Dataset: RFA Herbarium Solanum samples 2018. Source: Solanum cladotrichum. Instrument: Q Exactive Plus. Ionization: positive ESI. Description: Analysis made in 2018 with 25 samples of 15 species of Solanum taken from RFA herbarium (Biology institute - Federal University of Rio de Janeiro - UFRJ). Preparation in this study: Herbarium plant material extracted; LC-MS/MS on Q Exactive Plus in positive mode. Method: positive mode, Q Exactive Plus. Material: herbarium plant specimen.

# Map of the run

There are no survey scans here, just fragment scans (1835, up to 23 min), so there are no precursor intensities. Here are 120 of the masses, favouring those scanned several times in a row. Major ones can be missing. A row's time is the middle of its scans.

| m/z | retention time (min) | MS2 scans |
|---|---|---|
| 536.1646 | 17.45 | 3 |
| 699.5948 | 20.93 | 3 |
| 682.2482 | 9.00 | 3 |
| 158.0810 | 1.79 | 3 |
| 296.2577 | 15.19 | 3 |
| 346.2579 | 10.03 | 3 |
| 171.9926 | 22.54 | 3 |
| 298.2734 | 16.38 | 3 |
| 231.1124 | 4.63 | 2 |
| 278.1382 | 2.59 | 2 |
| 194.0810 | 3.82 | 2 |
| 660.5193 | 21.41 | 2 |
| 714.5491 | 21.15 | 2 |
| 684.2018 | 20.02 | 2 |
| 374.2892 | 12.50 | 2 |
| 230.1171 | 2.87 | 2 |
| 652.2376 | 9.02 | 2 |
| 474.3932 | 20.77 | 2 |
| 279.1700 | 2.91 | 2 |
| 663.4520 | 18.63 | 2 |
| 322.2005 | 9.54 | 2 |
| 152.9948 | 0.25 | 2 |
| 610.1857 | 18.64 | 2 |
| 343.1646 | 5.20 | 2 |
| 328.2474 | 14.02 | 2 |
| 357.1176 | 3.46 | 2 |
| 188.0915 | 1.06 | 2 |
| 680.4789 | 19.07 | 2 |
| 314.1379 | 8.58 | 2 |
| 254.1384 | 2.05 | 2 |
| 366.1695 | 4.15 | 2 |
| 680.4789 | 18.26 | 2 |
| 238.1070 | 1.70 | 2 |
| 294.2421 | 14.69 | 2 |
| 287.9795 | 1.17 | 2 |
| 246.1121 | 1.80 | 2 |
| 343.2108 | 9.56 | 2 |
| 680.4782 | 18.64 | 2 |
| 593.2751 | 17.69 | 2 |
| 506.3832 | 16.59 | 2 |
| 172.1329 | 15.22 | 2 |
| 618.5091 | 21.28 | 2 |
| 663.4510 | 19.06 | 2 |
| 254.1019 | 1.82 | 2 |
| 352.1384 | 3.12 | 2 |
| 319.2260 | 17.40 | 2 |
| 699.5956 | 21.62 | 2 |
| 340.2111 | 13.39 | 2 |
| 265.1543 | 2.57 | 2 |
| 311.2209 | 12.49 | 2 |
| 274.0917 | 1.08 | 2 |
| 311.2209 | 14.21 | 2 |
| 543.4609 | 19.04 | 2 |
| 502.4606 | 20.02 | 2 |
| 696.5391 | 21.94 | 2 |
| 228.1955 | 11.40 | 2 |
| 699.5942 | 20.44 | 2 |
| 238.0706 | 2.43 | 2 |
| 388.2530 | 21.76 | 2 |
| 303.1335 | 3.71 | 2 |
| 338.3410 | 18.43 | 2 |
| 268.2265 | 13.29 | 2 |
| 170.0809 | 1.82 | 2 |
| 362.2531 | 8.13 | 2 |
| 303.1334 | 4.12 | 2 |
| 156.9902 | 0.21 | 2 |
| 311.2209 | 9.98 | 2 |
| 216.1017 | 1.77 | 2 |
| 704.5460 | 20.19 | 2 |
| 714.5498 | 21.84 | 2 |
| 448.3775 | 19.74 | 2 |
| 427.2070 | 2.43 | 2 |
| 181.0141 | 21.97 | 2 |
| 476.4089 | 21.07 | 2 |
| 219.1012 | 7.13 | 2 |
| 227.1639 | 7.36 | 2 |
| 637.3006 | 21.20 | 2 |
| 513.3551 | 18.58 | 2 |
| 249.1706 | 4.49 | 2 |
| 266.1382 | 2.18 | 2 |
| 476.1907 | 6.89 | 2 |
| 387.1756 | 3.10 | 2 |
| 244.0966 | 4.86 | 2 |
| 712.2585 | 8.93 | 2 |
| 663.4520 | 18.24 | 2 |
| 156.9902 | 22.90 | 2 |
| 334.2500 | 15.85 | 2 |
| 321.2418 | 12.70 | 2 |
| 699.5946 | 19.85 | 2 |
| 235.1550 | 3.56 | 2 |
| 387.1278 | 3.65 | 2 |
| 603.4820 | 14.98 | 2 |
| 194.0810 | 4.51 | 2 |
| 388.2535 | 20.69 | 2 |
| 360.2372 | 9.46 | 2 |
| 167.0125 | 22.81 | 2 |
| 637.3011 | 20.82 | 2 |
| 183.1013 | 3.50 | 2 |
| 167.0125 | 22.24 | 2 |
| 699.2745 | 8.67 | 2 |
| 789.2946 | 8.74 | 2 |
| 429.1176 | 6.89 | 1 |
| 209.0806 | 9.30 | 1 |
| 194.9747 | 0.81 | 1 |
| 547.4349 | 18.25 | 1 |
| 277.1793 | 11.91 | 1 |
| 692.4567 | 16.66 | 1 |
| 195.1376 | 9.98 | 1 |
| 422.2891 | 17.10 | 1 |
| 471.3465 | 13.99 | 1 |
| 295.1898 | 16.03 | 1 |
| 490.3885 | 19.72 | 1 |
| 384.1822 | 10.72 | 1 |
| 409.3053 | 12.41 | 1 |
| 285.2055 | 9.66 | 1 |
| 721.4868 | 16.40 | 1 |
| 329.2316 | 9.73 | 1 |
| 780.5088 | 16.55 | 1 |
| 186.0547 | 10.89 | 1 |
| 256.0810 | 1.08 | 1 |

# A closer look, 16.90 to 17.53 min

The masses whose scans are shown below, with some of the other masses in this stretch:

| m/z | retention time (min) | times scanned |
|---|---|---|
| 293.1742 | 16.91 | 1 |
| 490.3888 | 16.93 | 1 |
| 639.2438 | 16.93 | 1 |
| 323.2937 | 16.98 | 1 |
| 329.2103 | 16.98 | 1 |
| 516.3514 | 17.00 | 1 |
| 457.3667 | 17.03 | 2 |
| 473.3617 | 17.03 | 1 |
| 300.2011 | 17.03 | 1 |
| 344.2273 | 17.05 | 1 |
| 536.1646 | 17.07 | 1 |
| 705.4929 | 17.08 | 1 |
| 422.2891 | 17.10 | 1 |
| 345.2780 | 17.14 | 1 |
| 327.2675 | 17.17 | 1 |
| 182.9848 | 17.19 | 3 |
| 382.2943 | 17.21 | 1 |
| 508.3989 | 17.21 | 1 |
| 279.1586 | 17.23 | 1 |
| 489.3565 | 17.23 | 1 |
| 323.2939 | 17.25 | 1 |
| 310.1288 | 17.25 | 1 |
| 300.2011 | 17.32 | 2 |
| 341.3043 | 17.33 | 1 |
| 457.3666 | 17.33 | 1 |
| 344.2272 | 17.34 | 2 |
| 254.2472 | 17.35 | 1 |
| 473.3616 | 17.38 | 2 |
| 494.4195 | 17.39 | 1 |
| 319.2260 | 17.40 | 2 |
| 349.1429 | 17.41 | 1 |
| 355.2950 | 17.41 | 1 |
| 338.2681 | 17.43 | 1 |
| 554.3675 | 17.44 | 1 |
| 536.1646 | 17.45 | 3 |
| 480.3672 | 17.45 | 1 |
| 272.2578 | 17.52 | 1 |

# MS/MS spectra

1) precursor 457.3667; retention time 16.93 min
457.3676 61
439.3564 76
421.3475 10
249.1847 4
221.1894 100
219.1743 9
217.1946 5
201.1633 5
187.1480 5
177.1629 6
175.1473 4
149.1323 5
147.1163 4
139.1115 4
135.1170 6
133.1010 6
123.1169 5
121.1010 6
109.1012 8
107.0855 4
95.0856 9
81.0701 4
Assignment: The ion is C30H49O3+.
Peaks: 457.3676 = C30H49O3+ (precursor); 439.3564 = C30H47O2+ (H2O lost); 249.1847 = C16H25O2+; 221.1894 = C15H25O+; 219.1743 = C15H23O+; 217.1946 = C16H25+; 201.1633 = C15H21+; 187.1480 = C14H19+; 177.1629 = C13H21+; 175.1473 = C13H19+; 149.1323 = C11H17+; 135.1170 = C10H15+; 133.1010 = C10H13+; 123.1169 = C9H15+; 121.1010 = C9H13+; 109.1012 = C8H13+; 107.0855 = C8H11+; 95.0856 = C7H11+; 81.0701 = C6H9+

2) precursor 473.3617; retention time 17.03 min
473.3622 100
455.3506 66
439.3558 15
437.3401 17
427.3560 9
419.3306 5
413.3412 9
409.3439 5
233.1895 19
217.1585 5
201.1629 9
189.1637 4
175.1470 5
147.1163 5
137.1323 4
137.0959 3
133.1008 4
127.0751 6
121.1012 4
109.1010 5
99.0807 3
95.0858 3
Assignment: The ion is C30H49O4+.
Peaks: 473.3622 = C30H49O4+ (precursor); 455.3506 = C30H47O3+ (H2O lost); 437.3401 = C30H45O2+ (2 H2O lost); 427.3560 = C29H47O2+ (CH2O2 lost); 419.3306 = C30H43O+ (3 H2O lost); 413.3412 = C28H45O2+ (C2H4O2 lost); 233.1895 = C16H25O+; 217.1585 = C15H21O+; 201.1629 = C15H21+; 189.1637 = C14H21+; 175.1470 = C13H19+; 147.1163 = C11H15+; 137.1323 = C10H17+; 137.0959 = C9H13O+; 133.1008 = C10H13+; 127.0751 = C7H11O2+; 121.1012 = C9H13+; 109.1010 = C8H13+; 99.0807 = C6H11O+; 95.0858 = C7H11+

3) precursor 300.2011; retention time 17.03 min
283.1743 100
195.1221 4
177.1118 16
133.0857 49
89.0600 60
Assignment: [M+NH4]+ of C12H26O7: Hexaethylene glycol, OCCOCCOCCOCCOCCOCCO.
Chance of each structure for C12H26O7 [M+NH4]+: Hexaethylene glycol, OCCOCCOCCOCCOCCOCCO (94%); other (6%)
Peaks: 283.1743 = C12H27O7+ (NH3 lost); 133.0857 = C6H13O3+ (*CCOCCOCCO); 89.0600 = C4H9O2+ (*CCOCCO)

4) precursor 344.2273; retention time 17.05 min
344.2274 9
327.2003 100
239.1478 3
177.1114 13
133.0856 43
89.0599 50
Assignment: [M+NH4]+ of C14H30O8: heptaethylene glycol, OCCOCCOCCOCCOCCOCCOCCO. Likely class: Organooxygen compounds.
Chance of each structure for C14H30O8 [M+NH4]+: heptaethylene glycol, OCCOCCOCCOCCOCCOCCOCCO (94%); other (6%)
Peaks: 344.2274 = C14H34NO8+ (precursor); 327.2003 = C14H31O8+ (NH3 lost); 177.1114 = C8H17O4+ (*CCOCCOCCOCCO); 133.0856 = C6H13O3+ (*CCOCCOCCO); 89.0599 = C4H9O2+ (*CCOCCO)

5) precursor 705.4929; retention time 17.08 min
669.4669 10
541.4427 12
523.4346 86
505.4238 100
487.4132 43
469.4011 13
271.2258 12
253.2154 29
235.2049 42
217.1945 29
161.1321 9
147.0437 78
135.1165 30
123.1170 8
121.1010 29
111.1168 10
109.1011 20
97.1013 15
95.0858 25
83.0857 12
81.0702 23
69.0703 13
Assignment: Likely formula C41H68O9 ([M+H]+, ion C41H69O9+).
Peaks: 523.4346 = C32H59O5+; 505.4238 = C32H57O4+; 487.4132 = C32H55O3+; 271.2258 = C16H31O3+; 253.2154 = C16H29O2+; 235.2049 = C16H27O+; 217.1945 = C16H25+; 161.1321 = C12H17+; 147.0437 = C9H7O2+; 135.1165 = C10H15+; 123.1170 = C9H15+; 121.1010 = C9H13+; 111.1168 = C8H15+; 109.1011 = C8H13+; 97.1013 = C7H13+; 95.0858 = C7H11+; 83.0857 = C6H11+; 81.0702 = C6H9+; 69.0703 = C5H9+

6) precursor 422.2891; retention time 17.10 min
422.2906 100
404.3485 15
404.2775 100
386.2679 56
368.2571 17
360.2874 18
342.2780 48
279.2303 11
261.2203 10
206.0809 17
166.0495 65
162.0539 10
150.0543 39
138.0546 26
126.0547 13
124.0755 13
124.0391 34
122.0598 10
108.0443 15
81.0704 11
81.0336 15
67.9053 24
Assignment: The ion is C24H40NO5+.
Peaks: 422.2906 = C24H40NO5+ (precursor); 386.2679 = C24H36NO3+ (2 H2O lost); 368.2571 = C24H34NO2+ (3 H2O lost); 342.2780 = C23H36NO+ (CH4O4 lost); 261.2203 = C18H29O+; 206.0809 = C11H12NO3+; 166.0495 = C8H8NO3+; 162.0539 = C9H8NO2+; 150.0543 = C8H8NO2+; 138.0546 = C7H8NO2+; 126.0547 = C6H8NO2+; 124.0755 = C7H10NO+; 124.0391 = C6H6NO2+; 122.0598 = C7H8NO+; 108.0443 = C6H6NO+; 81.0704 = C6H9+; 81.0336 = C5H5O+

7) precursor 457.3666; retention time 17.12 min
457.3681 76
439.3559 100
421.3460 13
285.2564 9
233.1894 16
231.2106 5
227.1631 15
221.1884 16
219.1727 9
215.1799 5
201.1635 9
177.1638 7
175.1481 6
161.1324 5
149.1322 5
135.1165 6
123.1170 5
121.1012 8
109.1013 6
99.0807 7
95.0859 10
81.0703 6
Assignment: The ion is C30H49O3+.
Peaks: 457.3681 = C30H49O3+ (precursor); 439.3559 = C30H47O2+ (H2O lost); 421.3460 = C30H45O+ (2 H2O lost); 285.2564 = C21H33+; 233.1894 = C16H25O+; 231.2106 = C17H27+; 227.1631 = C13H23O3+; 215.1799 = C16H23+; 201.1635 = C15H21+; 177.1638 = C13H21+; 175.1481 = C13H19+; 161.1324 = C12H17+; 149.1322 = C11H17+; 135.1165 = C10H15+; 123.1170 = C9H15+; 121.1012 = C9H13+; 109.1013 = C8H13+; 99.0807 = C6H11O+; 95.0859 = C7H11+; 81.0703 = C6H9+

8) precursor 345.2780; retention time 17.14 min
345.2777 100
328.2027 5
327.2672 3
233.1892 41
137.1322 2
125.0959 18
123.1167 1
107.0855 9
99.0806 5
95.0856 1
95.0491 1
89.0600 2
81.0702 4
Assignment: The ion is C23H37O2+.
Peaks: 345.2777 = C23H37O2+ (precursor); 327.2672 = C23H35O+ (H2O lost); 233.1892 = C16H25O+; 137.1322 = C10H17+; 125.0959 = C8H13O+; 107.0855 = C8H11+; 99.0806 = C6H11O+; 81.0702 = C6H9+

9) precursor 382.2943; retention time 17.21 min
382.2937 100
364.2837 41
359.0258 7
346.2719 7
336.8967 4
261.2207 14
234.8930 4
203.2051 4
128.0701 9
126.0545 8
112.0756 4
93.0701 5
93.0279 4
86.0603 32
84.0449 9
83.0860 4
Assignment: The ion is C22H40NO4+.
Peaks: 382.2937 = C22H40NO4+ (precursor); 364.2837 = C22H38NO3+ (H2O lost); 261.2207 = C18H29O+; 128.0701 = C6H10NO2+; 126.0545 = C6H8NO2+; 112.0756 = C6H10NO+; 93.0701 = C7H9+; 86.0603 = C4H8NO+; 84.0449 = C4H6NO+; 83.0860 = C6H11+

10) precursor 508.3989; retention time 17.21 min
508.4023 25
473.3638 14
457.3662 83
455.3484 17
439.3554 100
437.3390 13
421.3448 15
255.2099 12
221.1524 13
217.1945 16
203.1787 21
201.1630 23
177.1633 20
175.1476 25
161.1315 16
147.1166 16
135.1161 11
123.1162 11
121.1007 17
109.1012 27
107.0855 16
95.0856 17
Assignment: Likely formula C30H50O5 ([M+NH4]+, ion C30H54NO5+).
Peaks: 508.4023 = C30H54NO5+ (precursor); 255.2099 = C19H27+; 221.1524 = C14H21O2+; 217.1945 = C16H25+; 203.1787 = C15H23+; 201.1630 = C15H21+; 177.1633 = C13H21+; 175.1476 = C13H19+; 161.1315 = C12H17+; 147.1166 = C11H15+; 135.1161 = C10H15+; 123.1162 = C9H15+; 121.1007 = C9H13+; 109.1012 = C8H13+; 107.0855 = C8H11+; 95.0856 = C7H11+

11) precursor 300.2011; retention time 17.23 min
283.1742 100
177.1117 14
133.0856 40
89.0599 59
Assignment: [M+NH4]+ of C12H26O7: Hexaethylene glycol, OCCOCCOCCOCCOCCOCCO.
Chance of each structure for C12H26O7 [M+NH4]+: Hexaethylene glycol, OCCOCCOCCOCCOCCOCCO (94%); other (6%)
Peaks: 283.1742 = C12H27O7+ (NH3 lost); 133.0856 = C6H13O3+ (*CCOCCOCCO); 89.0599 = C4H9O2+ (*CCOCCO)

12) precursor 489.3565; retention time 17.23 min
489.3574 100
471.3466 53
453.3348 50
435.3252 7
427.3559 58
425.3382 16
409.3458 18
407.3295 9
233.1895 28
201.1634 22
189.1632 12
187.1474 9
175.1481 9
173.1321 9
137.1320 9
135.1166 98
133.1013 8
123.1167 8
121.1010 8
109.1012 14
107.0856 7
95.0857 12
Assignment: The ion is C30H49O5+.
Peaks: 489.3574 = C30H49O5+ (precursor); 471.3466 = C30H47O4+ (H2O lost); 453.3348 = C30H45O3+ (2 H2O lost); 435.3252 = C30H43O2+ (3 H2O lost); 427.3559 = C29H47O2+ (CH2O3 lost); 409.3458 = C29H45O+ (CH4O4 lost); 407.3295 = C29H43O+; 233.1895 = C16H25O+; 201.1634 = C15H21+; 189.1632 = C14H21+; 187.1474 = C14H19+; 175.1481 = C13H19+; 173.1321 = C13H17+; 137.1320 = C10H17+; 135.1166 = C10H15+; 133.1013 = C10H13+; 123.1167 = C9H15+; 121.1010 = C9H13+; 109.1012 = C8H13+; 107.0856 = C8H11+; 95.0857 = C7H11+

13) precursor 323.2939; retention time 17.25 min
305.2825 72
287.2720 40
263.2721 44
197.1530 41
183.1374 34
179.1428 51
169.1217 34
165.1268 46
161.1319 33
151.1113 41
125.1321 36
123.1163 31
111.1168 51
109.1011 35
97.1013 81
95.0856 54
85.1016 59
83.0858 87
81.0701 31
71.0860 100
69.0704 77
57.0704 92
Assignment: The ion is C21H39O2+.
Peaks: 305.2825 = C21H37O+ (H2O lost); 287.2720 = C21H35+ (2 H2O lost); 263.2721 = C19H35+ (C2H4O2 lost); 197.1530 = C12H21O2+; 183.1374 = C11H19O2+; 179.1428 = C12H19O+; 169.1217 = C10H17O2+; 165.1268 = C11H17O+; 161.1319 = C12H17+; 151.1113 = C10H15O+; 125.1321 = C9H17+; 123.1163 = C9H15+; 111.1168 = C8H15+; 109.1011 = C8H13+; 97.1013 = C7H13+; 95.0856 = C7H11+; 85.1016 = C6H13+; 83.0858 = C6H11+; 81.0701 = C6H9+; 71.0860 = C5H11+; 69.0704 = C5H9+; 57.0704 = C4H9+

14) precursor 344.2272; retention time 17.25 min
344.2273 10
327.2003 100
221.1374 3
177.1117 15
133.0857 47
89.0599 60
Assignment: [M+NH4]+ of C14H30O8: heptaethylene glycol, OCCOCCOCCOCCOCCOCCOCCO.
Chance of each structure for C14H30O8 [M+NH4]+: heptaethylene glycol, OCCOCCOCCOCCOCCOCCOCCO (94%); other (6%)
Peaks: 344.2273 = C14H34NO8+ (precursor); 327.2003 = C14H31O8+ (NH3 lost); 177.1117 = C8H17O4+ (*CCOCCOCCOCCO); 133.0857 = C6H13O3+ (*CCOCCOCCO); 89.0599 = C4H9O2+ (*CCOCCO)

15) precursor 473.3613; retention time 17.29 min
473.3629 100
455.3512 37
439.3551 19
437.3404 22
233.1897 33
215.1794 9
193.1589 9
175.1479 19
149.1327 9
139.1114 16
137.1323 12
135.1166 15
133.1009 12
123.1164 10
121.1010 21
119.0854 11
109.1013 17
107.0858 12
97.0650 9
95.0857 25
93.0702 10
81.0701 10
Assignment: The ion is C30H49O4+.
Peaks: 473.3629 = C30H49O4+ (precursor); 455.3512 = C30H47O3+ (H2O lost); 437.3404 = C30H45O2+ (2 H2O lost); 233.1897 = C16H25O+; 215.1794 = C16H23+; 193.1589 = C13H21O+; 175.1479 = C13H19+; 149.1327 = C11H17+; 139.1114 = C9H15O+; 137.1323 = C10H17+; 135.1166 = C10H15+; 133.1009 = C10H13+; 123.1164 = C9H15+; 121.1010 = C9H13+; 119.0854 = C9H11+; 109.1013 = C8H13+; 107.0858 = C8H11+; 97.0650 = C6H9O+; 95.0857 = C7H11+; 93.0702 = C7H9+; 81.0701 = C6H9+

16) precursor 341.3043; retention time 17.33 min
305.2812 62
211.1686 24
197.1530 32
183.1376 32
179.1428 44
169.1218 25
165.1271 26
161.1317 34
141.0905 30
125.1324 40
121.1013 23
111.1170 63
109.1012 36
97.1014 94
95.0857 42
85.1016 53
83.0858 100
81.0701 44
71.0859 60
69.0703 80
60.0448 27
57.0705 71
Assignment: The ion is C21H41O3+.
Peaks: 211.1686 = C13H23O2+; 197.1530 = C12H21O2+; 183.1376 = C11H19O2+; 179.1428 = C12H19O+; 169.1218 = C10H17O2+; 165.1271 = C11H17O+; 161.1317 = C12H17+; 141.0905 = C8H13O2+; 125.1324 = C9H17+; 121.1013 = C9H13+; 111.1170 = C8H15+; 109.1012 = C8H13+; 97.1014 = C7H13+; 95.0857 = C7H11+; 85.1016 = C6H13+; 83.0858 = C6H11+; 81.0701 = C6H9+; 71.0859 = C5H11+; 69.0703 = C5H9+; 57.0705 = C4H9+

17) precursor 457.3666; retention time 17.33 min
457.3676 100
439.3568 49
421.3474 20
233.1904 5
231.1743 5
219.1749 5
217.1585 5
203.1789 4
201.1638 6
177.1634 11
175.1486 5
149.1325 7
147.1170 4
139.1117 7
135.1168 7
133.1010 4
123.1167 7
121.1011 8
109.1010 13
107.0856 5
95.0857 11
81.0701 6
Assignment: The ion is C30H49O3+.
Peaks: 457.3676 = C30H49O3+ (precursor); 439.3568 = C30H47O2+ (H2O lost); 233.1904 = C16H25O+; 231.1743 = C16H23O+; 219.1749 = C15H23O+; 217.1585 = C15H21O+; 203.1789 = C15H23+; 201.1638 = C15H21+; 177.1634 = C13H21+; 175.1486 = C13H19+; 149.1325 = C11H17+; 147.1170 = C11H15+; 139.1117 = C9H15O+; 135.1168 = C10H15+; 133.1010 = C10H13+; 123.1167 = C9H15+; 121.1011 = C9H13+; 109.1010 = C8H13+; 107.0856 = C8H11+; 95.0857 = C7H11+; 81.0701 = C6H9+

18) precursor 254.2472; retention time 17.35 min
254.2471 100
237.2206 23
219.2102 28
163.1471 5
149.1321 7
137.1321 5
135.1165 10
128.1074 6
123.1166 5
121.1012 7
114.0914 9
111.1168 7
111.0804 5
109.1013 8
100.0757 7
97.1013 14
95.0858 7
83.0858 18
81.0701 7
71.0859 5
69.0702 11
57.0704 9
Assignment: Likely formula C16H31NO ([M+H]+, ion C16H32NO+).
Peaks: 254.2471 = C16H32NO+ (precursor); 237.2206 = C16H29O+ (NH3 lost); 219.2102 = C16H27+ (H2O + NH3 lost); 137.1321 = C10H17+; 135.1165 = C10H15+; 128.1074 = C7H14NO+; 123.1166 = C9H15+; 121.1012 = C9H13+; 114.0914 = C6H12NO+; 111.1168 = C8H15+; 111.0804 = C7H11O+; 109.1013 = C8H13+; 100.0757 = C5H10NO+; 97.1013 = C7H13+; 95.0858 = C7H11+; 83.0858 = C6H11+; 81.0701 = C6H9+; 71.0859 = C5H11+; 69.0702 = C5H9+; 57.0704 = C4H9+

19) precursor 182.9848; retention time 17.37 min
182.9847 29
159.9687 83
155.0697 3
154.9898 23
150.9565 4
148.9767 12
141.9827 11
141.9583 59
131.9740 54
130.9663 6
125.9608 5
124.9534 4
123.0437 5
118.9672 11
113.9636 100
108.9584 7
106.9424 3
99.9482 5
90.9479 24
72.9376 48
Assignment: Reads as inorganic or metal-containing ion.

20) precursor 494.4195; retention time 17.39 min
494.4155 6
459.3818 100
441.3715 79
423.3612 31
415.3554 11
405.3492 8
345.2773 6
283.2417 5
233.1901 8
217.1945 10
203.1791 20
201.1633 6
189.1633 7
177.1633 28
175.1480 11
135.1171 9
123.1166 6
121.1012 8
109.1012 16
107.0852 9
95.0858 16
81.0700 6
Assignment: The ion is C30H56NO4+.
Peaks: 494.4155 = C30H56NO4+ (precursor); 459.3818 = C30H51O3+ (H2O + NH3 lost); 441.3715 = C30H49O2+ (2 H2O + NH3 lost); 423.3612 = C30H47O+; 415.3554 = C28H47O2+; 233.1901 = C16H25O+; 217.1945 = C16H25+; 203.1791 = C15H23+; 201.1633 = C15H21+; 189.1633 = C14H21+; 177.1633 = C13H21+; 175.1480 = C13H19+; 135.1171 = C10H15+; 123.1166 = C9H15+; 121.1012 = C9H13+; 109.1012 = C8H13+; 107.0852 = C8H11+; 95.0858 = C7H11+; 81.0700 = C6H9+

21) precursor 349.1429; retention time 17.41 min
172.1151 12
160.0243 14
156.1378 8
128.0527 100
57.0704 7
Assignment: By mass alone: 156.1378 C9H18NO+. Ranked ion formulas (unconfirmed): C14H25N2O6S+ 0.09.

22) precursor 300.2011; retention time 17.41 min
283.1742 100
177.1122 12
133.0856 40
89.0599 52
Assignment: [M+NH4]+ of C12H26O7: Hexaethylene glycol, OCCOCCOCCOCCOCCOCCO.
Chance of each structure for C12H26O7 [M+NH4]+: Hexaethylene glycol, OCCOCCOCCOCCOCCOCCO (94%); other (6%)
Peaks: 283.1742 = C12H27O7+ (NH3 lost); 133.0856 = C6H13O3+ (*CCOCCOCCO); 89.0599 = C4H9O2+ (*CCOCCO)

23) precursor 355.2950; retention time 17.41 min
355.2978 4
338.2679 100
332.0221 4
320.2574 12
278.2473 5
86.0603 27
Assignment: The ion is C20H39N2O3+.
Peaks: 355.2978 = C20H39N2O3+ (precursor); 338.2679 = C20H36NO3+ (NH3 lost); 320.2574 = C20H34NO2+ (H2O + NH3 lost); 278.2473 = C18H32NO+ (C2H7NO2 lost); 86.0603 = C4H8NO+

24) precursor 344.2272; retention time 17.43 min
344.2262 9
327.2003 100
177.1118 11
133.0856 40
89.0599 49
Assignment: [M+NH4]+ of C14H30O8: heptaethylene glycol, OCCOCCOCCOCCOCCOCCOCCO. Likely class: Organooxygen compounds.
Chance of each structure for C14H30O8 [M+NH4]+: heptaethylene glycol, OCCOCCOCCOCCOCCOCCOCCO (94%); other (6%)
Peaks: 344.2262 = C14H34NO8+ (precursor); 327.2003 = C14H31O8+ (NH3 lost); 177.1118 = C8H17O4+ (*CCOCCOCCOCCO); 133.0856 = C6H13O3+ (*CCOCCOCCO); 89.0599 = C4H9O2+ (*CCOCCO)

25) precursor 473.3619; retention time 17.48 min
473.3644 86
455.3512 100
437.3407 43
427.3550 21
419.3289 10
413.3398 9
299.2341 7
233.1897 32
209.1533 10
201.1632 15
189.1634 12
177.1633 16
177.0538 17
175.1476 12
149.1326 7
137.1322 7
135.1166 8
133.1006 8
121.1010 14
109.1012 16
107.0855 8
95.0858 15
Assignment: The ion is C30H49O4+.
Peaks: 473.3644 = C30H49O4+ (precursor); 455.3512 = C30H47O3+ (H2O lost); 437.3407 = C30H45O2+ (2 H2O lost); 413.3398 = C28H45O2+ (C2H4O2 lost); 233.1897 = C16H25O+; 209.1533 = C13H21O2+; 201.1632 = C15H21+; 189.1634 = C14H21+; 177.1633 = C13H21+; 177.0538 = C10H9O3+; 175.1476 = C13H19+; 149.1326 = C11H17+; 137.1322 = C10H17+; 135.1166 = C10H15+; 133.1006 = C10H13+; 121.1010 = C9H13+; 109.1012 = C8H13+; 107.0855 = C8H11+; 95.0858 = C7H11+

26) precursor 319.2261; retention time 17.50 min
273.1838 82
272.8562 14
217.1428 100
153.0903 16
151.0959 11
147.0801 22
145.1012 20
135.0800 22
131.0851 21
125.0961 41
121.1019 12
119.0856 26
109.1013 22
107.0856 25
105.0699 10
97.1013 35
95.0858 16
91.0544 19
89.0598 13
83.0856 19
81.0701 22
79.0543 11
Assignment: The ion is C20H31O3+.
Peaks: 273.1838 = C18H25O2+ (C2H6O lost); 153.0903 = C9H13O2+; 147.0801 = C10H11O+; 145.1012 = C11H13+; 135.0800 = C9H11O+; 131.0851 = C10H11+; 125.0961 = C8H13O+; 121.1019 = C9H13+; 119.0856 = C9H11+; 109.1013 = C8H13+; 107.0856 = C8H11+; 105.0699 = C8H9+; 97.1013 = C7H13+; 95.0858 = C7H11+; 91.0544 = C7H7+; 83.0856 = C6H11+; 81.0701 = C6H9+; 79.0543 = C6H7+

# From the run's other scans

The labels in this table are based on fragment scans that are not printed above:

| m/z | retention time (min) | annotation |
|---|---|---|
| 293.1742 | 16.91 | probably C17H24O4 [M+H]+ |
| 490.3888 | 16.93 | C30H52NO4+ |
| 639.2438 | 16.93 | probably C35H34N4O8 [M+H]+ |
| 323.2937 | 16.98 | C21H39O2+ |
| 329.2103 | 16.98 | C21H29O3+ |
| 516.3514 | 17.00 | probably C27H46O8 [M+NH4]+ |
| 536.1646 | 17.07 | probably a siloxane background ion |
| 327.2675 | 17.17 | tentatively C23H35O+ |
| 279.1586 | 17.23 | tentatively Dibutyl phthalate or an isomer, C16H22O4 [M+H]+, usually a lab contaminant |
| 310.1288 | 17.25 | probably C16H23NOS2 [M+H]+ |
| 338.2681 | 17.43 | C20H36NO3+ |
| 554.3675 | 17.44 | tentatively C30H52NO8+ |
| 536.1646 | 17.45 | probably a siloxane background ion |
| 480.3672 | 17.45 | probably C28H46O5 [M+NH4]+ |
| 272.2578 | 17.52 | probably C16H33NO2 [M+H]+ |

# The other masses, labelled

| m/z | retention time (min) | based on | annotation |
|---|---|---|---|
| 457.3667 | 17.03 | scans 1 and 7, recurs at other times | C30H49O3+ (perhaps background, or a peak's tail) |
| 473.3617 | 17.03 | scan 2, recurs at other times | C30H49O4+ (perhaps background, or a peak's tail) |
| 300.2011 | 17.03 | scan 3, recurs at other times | Hexaethylene glycol, C12H26O7 [M+NH4]+, usually a lab contaminant (perhaps background, or a peak's tail) |
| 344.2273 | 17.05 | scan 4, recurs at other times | heptaethylene glycol, C14H30O8 [M+NH4]+, usually a lab contaminant (perhaps background, or a peak's tail) |
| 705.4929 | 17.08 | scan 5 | probably C41H68O9 [M+H]+ |
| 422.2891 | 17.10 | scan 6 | C24H40NO5+ |
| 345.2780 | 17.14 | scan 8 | C23H37O2+ |
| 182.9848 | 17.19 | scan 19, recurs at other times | probably an inorganic or metal-containing ion (perhaps background, or a peak's tail) |
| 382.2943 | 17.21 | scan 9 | C22H40NO4+ |
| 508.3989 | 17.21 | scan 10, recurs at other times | probably C30H50O5 [M+NH4]+ (perhaps background, or a peak's tail) |
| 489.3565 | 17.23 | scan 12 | C30H49O5+ |
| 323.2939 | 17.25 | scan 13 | C21H39O2+ |
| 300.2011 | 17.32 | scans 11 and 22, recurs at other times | Hexaethylene glycol, C12H26O7 [M+NH4]+, usually a lab contaminant (perhaps background, or a peak's tail) |
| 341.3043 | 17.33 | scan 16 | C21H41O3+ |
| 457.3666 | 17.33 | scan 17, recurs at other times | C30H49O3+ (perhaps background, or a peak's tail) |
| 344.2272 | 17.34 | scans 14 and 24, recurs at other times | heptaethylene glycol, C14H30O8 [M+NH4]+, usually a lab contaminant (perhaps background, or a peak's tail) |
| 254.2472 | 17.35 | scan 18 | probably C16H31NO [M+H]+ |
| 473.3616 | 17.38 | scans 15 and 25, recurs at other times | C30H49O4+ (perhaps background, or a peak's tail) |
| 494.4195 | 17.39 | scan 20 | C30H56NO4+ |
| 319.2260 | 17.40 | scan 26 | C20H31O3+ |
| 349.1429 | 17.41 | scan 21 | unassigned |
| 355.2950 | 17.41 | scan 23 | C20H39N2O3+ |